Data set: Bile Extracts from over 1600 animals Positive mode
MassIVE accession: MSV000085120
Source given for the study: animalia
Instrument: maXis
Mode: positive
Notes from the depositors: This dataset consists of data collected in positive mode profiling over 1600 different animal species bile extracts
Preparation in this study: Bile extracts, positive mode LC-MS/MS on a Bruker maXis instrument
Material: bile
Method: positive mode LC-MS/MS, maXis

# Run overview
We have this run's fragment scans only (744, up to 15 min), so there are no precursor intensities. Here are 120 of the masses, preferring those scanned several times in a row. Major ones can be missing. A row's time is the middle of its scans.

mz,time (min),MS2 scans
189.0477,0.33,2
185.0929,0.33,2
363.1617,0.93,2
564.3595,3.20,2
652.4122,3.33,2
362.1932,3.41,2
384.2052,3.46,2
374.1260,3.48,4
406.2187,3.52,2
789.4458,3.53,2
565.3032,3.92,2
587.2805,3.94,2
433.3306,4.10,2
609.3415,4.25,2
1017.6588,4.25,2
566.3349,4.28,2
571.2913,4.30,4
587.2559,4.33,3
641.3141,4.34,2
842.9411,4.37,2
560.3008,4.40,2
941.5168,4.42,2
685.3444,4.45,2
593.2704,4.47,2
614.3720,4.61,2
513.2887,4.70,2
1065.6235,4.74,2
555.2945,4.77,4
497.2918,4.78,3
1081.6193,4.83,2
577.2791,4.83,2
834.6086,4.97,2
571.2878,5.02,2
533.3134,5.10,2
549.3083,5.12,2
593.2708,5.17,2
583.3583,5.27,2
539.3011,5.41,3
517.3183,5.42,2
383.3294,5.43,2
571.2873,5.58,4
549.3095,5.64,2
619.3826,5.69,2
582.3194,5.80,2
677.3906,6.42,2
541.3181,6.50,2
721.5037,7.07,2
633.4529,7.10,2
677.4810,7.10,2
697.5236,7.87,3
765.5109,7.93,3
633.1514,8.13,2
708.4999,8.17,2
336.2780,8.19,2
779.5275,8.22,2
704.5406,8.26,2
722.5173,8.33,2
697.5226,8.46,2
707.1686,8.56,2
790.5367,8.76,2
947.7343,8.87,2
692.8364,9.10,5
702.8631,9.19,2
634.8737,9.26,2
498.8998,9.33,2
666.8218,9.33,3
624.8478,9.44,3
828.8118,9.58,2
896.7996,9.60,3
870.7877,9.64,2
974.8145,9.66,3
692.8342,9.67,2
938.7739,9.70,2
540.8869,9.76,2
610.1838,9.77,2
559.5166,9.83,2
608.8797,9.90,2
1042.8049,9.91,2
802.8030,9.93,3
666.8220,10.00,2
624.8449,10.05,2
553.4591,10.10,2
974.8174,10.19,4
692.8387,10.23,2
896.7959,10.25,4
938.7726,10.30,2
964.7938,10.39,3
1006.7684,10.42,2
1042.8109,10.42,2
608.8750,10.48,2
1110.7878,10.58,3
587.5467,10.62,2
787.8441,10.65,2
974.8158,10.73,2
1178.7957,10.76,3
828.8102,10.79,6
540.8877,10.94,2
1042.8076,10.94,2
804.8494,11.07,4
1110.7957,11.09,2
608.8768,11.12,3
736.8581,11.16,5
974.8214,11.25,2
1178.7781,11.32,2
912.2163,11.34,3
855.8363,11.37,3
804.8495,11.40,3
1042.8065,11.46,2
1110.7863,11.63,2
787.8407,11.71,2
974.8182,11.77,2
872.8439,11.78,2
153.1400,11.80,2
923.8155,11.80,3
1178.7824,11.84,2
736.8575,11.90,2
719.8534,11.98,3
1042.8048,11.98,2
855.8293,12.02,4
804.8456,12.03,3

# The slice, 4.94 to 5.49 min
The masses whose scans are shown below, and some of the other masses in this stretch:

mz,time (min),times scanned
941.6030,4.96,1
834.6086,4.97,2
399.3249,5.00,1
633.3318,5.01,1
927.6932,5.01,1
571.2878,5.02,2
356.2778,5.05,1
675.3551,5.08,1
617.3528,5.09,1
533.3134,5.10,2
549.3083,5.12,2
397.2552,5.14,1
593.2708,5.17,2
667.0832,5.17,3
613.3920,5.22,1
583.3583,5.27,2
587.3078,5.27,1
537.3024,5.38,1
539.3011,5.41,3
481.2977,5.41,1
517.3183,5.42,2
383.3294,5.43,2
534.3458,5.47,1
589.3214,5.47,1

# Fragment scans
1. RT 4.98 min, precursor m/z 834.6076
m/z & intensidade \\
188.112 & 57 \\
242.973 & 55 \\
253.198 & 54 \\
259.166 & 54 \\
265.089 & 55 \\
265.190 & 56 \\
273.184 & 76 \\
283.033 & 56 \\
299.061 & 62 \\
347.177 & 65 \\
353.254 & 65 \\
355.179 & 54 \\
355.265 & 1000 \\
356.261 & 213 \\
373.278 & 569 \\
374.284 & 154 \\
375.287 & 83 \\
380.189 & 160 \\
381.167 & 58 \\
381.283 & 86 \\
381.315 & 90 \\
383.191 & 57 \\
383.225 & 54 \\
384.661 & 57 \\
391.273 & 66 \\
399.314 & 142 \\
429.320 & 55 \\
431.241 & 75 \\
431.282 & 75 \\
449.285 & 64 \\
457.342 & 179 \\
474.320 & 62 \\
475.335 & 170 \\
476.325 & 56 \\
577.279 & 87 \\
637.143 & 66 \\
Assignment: Tentative composition C48H84NO10+.
Peaks:
476.325 = C24H46NO8+
474.320 = C28H44NO5+
457.342 = C33H45O+
431.241 = C25H35O6+
429.320 = C24H45O6+
383.225 = C17H35O9+
383.191 = C16H31O10+
381.315 = C27H41O+
381.283 = C19H41O7+
381.167 = C23H25O5+
375.287 = C24H39O3+
356.261 = C23H34NO2+
355.265 = C24H35O2+
353.254 = C17H37O7+
347.177 = C27H23+
273.184 = C18H25O2+

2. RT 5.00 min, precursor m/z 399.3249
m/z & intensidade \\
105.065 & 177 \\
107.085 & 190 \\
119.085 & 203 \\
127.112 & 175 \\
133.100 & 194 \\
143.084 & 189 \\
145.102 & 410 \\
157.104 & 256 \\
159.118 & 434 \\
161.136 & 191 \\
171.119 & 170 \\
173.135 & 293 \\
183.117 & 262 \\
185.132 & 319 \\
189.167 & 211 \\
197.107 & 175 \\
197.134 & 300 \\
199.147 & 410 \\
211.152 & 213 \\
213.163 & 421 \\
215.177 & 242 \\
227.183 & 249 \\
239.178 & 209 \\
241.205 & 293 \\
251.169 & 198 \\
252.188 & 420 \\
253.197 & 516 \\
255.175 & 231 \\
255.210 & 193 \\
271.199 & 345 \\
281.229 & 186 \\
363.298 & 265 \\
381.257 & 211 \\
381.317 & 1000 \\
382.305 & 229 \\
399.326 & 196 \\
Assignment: Tentative composition C27H43O2+. May be an in-source fragment.
Peaks:
399.326 = C27H43O2+ (precursor)
381.317 = C27H41O+ (H2O lost)
281.229 = C21H29+ (C6H14O2 lost)
255.210 = C19H27+ (C8H16O2 lost)
255.175 = C18H23O+ (C9H20O lost)
239.178 = C18H23+ (C9H20O2 lost)
213.163 = C16H21+ (C11H22O2 lost)
199.147 = C15H19+
197.134 = C15H17+
185.132 = C14H17+
183.117 = C14H15+
145.102 = C11H13+
133.100 = C10H13+
127.112 = C8H15O+
119.085 = C9H11+
107.085 = C8H11+

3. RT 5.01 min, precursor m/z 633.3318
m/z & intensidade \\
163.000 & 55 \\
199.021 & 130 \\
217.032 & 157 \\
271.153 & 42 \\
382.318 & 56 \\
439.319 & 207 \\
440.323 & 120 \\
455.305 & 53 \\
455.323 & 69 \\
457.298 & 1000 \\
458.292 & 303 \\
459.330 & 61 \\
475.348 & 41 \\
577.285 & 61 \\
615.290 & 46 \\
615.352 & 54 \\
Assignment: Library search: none. Ranked ion formulas (unconfirmed): C28H49N4O12+ 0.18. Neutral losses: C6H8O6 to 457.298.

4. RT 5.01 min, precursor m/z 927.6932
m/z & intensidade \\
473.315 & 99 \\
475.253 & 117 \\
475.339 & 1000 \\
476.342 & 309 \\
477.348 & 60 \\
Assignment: Tentative composition C54H96NaO10+.

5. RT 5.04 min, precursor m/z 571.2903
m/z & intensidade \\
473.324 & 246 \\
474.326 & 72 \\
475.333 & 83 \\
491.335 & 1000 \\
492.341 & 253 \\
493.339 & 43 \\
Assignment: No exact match. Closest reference: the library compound, CC(CCCC(C)(O)COS(=O)(=O)O)C1CCC2C3C(O)CC4CC(O)CCC4(C)C3CC(O)C12C ([M+Na]+ 555.2962), shifted by +15.9949 (+O). Ion C27H48NaO9S+, neutral C27H48O9S. The scaffold is a hypothesis.
Peaks:
491.335 = C27H48NaO6+ (SO3 lost)
473.324 = C27H46NaO5+ (H2O4S lost)

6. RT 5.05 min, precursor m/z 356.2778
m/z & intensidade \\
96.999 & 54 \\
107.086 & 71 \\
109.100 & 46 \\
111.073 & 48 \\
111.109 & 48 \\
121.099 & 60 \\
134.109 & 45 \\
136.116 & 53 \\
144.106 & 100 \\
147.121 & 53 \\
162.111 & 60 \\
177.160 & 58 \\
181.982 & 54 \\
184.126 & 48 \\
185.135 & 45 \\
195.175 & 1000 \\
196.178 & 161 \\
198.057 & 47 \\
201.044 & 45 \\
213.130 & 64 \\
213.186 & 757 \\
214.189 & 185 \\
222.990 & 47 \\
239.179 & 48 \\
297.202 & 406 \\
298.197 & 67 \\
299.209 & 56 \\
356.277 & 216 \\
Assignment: Tentative composition C20H38NO4+. This scan alone may not settle the call.
Peaks:
356.277 = C20H38NO4+ (precursor)
239.179 = C18H23+
213.186 = C13H25O2+ (C7H13NO2 lost)
195.175 = C13H23O+ (C7H15NO3 lost)
162.111 = C7H16NO3+ (C13H22O lost)
121.099 = C9H13+
109.100 = C8H13+
107.086 = C8H11+

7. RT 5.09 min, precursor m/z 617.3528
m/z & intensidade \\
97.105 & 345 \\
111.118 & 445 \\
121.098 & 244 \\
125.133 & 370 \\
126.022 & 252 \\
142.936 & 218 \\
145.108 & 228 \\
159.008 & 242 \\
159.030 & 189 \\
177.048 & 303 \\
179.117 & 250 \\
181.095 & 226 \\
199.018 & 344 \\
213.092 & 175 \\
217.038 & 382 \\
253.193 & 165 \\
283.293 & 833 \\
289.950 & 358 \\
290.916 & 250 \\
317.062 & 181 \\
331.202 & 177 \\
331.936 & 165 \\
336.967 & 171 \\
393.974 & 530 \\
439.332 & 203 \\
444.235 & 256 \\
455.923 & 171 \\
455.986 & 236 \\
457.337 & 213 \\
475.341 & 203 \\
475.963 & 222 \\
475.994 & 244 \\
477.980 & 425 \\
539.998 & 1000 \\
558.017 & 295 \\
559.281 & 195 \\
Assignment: Tentative composition C32H54KN2O7+. This ion alone may not settle the call. Some main peaks are unassigned, so the spectrum may be mixed.

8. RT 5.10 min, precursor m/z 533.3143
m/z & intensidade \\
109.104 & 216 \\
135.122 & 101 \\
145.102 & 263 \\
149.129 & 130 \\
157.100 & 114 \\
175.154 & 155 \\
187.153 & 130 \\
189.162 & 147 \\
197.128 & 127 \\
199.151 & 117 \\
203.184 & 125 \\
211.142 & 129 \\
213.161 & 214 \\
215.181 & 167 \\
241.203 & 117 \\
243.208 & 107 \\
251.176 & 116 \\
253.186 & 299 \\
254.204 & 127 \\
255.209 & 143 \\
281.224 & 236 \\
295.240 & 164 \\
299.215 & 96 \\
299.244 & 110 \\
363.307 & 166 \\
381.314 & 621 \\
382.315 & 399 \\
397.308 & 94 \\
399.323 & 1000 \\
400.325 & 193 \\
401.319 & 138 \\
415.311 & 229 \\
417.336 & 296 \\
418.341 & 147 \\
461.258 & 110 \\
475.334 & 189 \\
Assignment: C27H49O8S+; most likely C27H48O8S as [M+H]+. No structure assigned. Some main peaks are unassigned, so the spectrum may be mixed.

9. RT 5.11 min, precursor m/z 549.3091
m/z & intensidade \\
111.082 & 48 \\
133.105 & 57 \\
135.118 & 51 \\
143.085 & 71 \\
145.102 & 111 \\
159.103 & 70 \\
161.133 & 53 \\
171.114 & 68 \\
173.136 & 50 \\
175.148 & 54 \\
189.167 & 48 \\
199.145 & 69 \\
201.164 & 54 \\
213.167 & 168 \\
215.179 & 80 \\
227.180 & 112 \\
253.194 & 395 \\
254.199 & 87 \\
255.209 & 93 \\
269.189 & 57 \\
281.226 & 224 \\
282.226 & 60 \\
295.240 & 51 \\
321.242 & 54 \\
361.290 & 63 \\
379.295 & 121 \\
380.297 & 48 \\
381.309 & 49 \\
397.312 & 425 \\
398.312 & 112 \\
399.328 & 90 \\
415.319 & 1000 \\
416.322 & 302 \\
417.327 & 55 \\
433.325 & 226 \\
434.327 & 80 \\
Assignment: C27H49O9S+; most likely C27H48O9S as [M+H]+. No structure assigned. Some main peaks are unassigned, so the spectrum may be mixed.

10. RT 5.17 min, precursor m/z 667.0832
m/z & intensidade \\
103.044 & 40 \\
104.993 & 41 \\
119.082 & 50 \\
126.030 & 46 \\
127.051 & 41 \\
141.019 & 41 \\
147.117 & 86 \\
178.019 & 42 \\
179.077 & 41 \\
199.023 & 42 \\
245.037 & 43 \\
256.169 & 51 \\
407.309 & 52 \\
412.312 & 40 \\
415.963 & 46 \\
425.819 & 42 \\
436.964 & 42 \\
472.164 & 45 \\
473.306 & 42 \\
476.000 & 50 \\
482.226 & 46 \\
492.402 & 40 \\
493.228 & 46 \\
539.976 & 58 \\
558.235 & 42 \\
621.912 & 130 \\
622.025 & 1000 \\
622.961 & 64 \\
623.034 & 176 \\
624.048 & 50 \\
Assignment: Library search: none. No formula scored well. Neutral losses: C2H7N to 622.025. By mass alone: 147.117 C11H15+.

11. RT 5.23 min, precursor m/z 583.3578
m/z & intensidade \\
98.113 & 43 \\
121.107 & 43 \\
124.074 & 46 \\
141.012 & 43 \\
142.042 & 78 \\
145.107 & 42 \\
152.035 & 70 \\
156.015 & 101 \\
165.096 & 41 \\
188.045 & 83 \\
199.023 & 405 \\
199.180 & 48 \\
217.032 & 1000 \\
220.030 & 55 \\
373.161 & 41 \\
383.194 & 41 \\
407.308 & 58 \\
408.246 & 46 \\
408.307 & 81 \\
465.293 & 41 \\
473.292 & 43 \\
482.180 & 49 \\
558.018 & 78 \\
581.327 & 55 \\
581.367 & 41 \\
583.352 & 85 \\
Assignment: Tentative composition C27H55N2O9S+. This ion alone may not settle the call.
Peaks:
465.293 = C25H41N2O6+
373.161 = C13H29N2O8S+
199.180 = C11H23N2O+
165.096 = C7H17O2S+
156.015 = C2H6NO7+
152.035 = C7H6NO3+
141.012 = C5H5N2OS+

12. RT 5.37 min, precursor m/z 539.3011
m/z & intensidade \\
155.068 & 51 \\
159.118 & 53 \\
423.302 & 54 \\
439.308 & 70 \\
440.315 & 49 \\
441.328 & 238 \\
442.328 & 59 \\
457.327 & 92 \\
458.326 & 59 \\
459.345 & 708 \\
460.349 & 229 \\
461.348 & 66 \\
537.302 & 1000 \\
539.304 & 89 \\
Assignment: Tentative composition C27H48NaO7S+. Some main peaks are unassigned, so the spectrum may be mixed.

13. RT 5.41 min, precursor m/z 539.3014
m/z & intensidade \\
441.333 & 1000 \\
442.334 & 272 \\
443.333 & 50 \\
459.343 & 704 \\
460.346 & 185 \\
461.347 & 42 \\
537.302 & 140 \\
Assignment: C27H48NaO7S+; most likely C27H48O7S as [M+Na]+. No structure assigned. Class: Steroids and steroid derivatives.
Peaks:
459.343 = C27H48NaO4+ (SO3 lost)
441.333 = C27H46NaO3+ (H2O4S lost)

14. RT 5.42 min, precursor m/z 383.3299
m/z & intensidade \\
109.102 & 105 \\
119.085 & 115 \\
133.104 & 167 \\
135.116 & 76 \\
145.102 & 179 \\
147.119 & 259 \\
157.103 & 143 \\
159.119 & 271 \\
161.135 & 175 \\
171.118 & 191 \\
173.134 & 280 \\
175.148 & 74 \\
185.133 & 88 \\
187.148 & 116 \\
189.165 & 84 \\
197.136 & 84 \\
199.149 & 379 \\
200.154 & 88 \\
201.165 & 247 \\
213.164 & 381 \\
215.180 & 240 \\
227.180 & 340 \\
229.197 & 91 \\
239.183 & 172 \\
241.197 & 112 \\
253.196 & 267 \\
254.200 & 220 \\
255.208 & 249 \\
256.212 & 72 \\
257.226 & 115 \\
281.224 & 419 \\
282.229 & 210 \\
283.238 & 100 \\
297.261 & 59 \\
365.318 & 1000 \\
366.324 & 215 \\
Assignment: C27H43O+; most likely C27H46O3 as [M+H-2H2O]+. No structure assigned. Class: Steroids and steroid derivatives.
Peaks:
365.318 = C27H41+ (H2O lost)
281.224 = C21H29+ (C6H14O lost)
257.226 = C19H29+ (C8H14O lost)
255.208 = C19H27+ (C8H16O lost)
253.196 = C19H25+ (C8H18O lost)
241.197 = C18H25+ (C9H18O lost)
227.180 = C17H23+ (C10H20O lost)
215.180 = C16H23+ (C11H20O lost)
213.164 = C16H21+ (C11H22O lost)
201.165 = C15H21+ (C12H22O lost)
199.149 = C15H19+ (C12H24O lost)
189.165 = C14H21+ (C13H22O lost)
187.148 = C14H19+ (C13H24O lost)
185.133 = C14H17+ (C13H26O lost)
175.148 = C13H19+
173.134 = C13H17+
171.118 = C13H15+
145.102 = C11H13+
135.116 = C10H15+
119.085 = C9H11+
109.102 = C8H13+
Ranked candidates for C27H46O3 [M+H-2H2O]+:
CC(C)=CCCC(C)C1CCC2C3C(O)CC4CC(O)CCC4(C)C3CC(O)C12C (11%)
other (89%)

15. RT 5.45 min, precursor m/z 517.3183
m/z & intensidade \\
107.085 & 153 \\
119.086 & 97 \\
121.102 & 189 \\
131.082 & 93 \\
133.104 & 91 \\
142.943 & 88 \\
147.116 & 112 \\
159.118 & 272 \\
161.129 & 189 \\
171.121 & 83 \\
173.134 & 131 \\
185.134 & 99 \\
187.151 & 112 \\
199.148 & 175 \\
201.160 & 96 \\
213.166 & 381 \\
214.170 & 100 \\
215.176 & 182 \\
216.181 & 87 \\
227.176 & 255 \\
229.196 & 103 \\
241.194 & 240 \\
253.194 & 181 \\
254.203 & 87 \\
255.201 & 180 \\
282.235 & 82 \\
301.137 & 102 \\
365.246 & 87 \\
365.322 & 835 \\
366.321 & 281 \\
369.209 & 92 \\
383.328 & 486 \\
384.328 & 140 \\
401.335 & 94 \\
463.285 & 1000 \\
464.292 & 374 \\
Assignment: Elutes with scan 13, and together they fit one molecule, C27H48O7S, as [M+Na]+ there and [M+H]+ here. So this ion is probably C27H49O7S+.
Peaks:
463.285 = C27H43O4S+ (3 H2O lost)
369.209 = C20H33O4S+ (C7H16O3 lost)
365.322 = C24H45S+ (C3H4O7 lost)
365.246 = C25H33O2+
253.194 = C19H25+
241.194 = C18H25+
213.166 = C13H25S+
199.148 = C15H19+
187.151 = C11H23S+
185.134 = C14H17+
173.134 = C10H21S+
171.121 = C10H19S+
159.118 = C12H15+
147.116 = C11H15+
133.104 = C7H17S+
121.102 = C9H13+
119.086 = C9H11+
107.085 = C8H11+
Ranked candidates for C27H48O7S [M+H]+:
CC(CCCC(C)C1CCC2C3C(O)CC4CC(O)CCC4(C)C3CC(O)C12C)COS(=O)(=O)O (in silico) (13%)
other (87%)

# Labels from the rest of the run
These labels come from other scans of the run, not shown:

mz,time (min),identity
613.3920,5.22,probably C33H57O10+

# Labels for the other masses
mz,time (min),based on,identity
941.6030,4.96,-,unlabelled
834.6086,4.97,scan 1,tentatively C48H84NO10+
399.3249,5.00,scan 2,tentatively C27H43O2+
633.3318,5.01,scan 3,unlabelled
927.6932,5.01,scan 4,tentatively C54H96NaO10+
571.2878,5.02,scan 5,probably C27H48O9S [M+Na]+
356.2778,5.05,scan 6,tentatively C20H38NO4+
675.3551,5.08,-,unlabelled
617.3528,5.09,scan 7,tentatively C32H54KN2O7+ (the spectrum may be mixed)
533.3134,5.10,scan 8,probably C27H48O8S [M+H]+ (the spectrum may be mixed)
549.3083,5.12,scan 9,probably C27H48O9S [M+H]+ (the spectrum may be mixed)
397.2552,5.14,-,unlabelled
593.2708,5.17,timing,probably [M+2Na-H]+ of the molecule that gives 549.3083 (C27H48O9S)
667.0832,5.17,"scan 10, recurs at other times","unlabelled (perhaps background, or a peak's tail)"
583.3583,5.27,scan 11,tentatively C27H55N2O9S+
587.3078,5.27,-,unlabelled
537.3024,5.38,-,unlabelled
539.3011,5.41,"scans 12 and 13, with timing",probably [M+Na]+ of the molecule that gives 517.3183 (C27H48O7S)
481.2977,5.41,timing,probably [M+H-2H2O]+ of the molecule that gives 517.3183 (C27H48O7S)
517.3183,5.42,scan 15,probably C27H48O7S [M+H]+
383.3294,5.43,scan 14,probably C27H46O3 [M+H-2H2O]+
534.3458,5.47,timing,probably [M+NH4]+ of the molecule that gives 517.3183 (C27H48O7S)
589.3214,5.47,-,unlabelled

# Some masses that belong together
- At 5.12 min, 2 masses probably come from one molecule, C27H48O9S: 549.3083 [M+H]+ and 593.2708 [M+2Na-H]+.
- At 5.42 min, 4 masses probably come from one molecule, C27H48O7S: 517.3183 [M+H]+, 539.3011 [M+Na]+, 534.3458 [M+NH4]+ and 481.2977 [M+H-2H2O]+.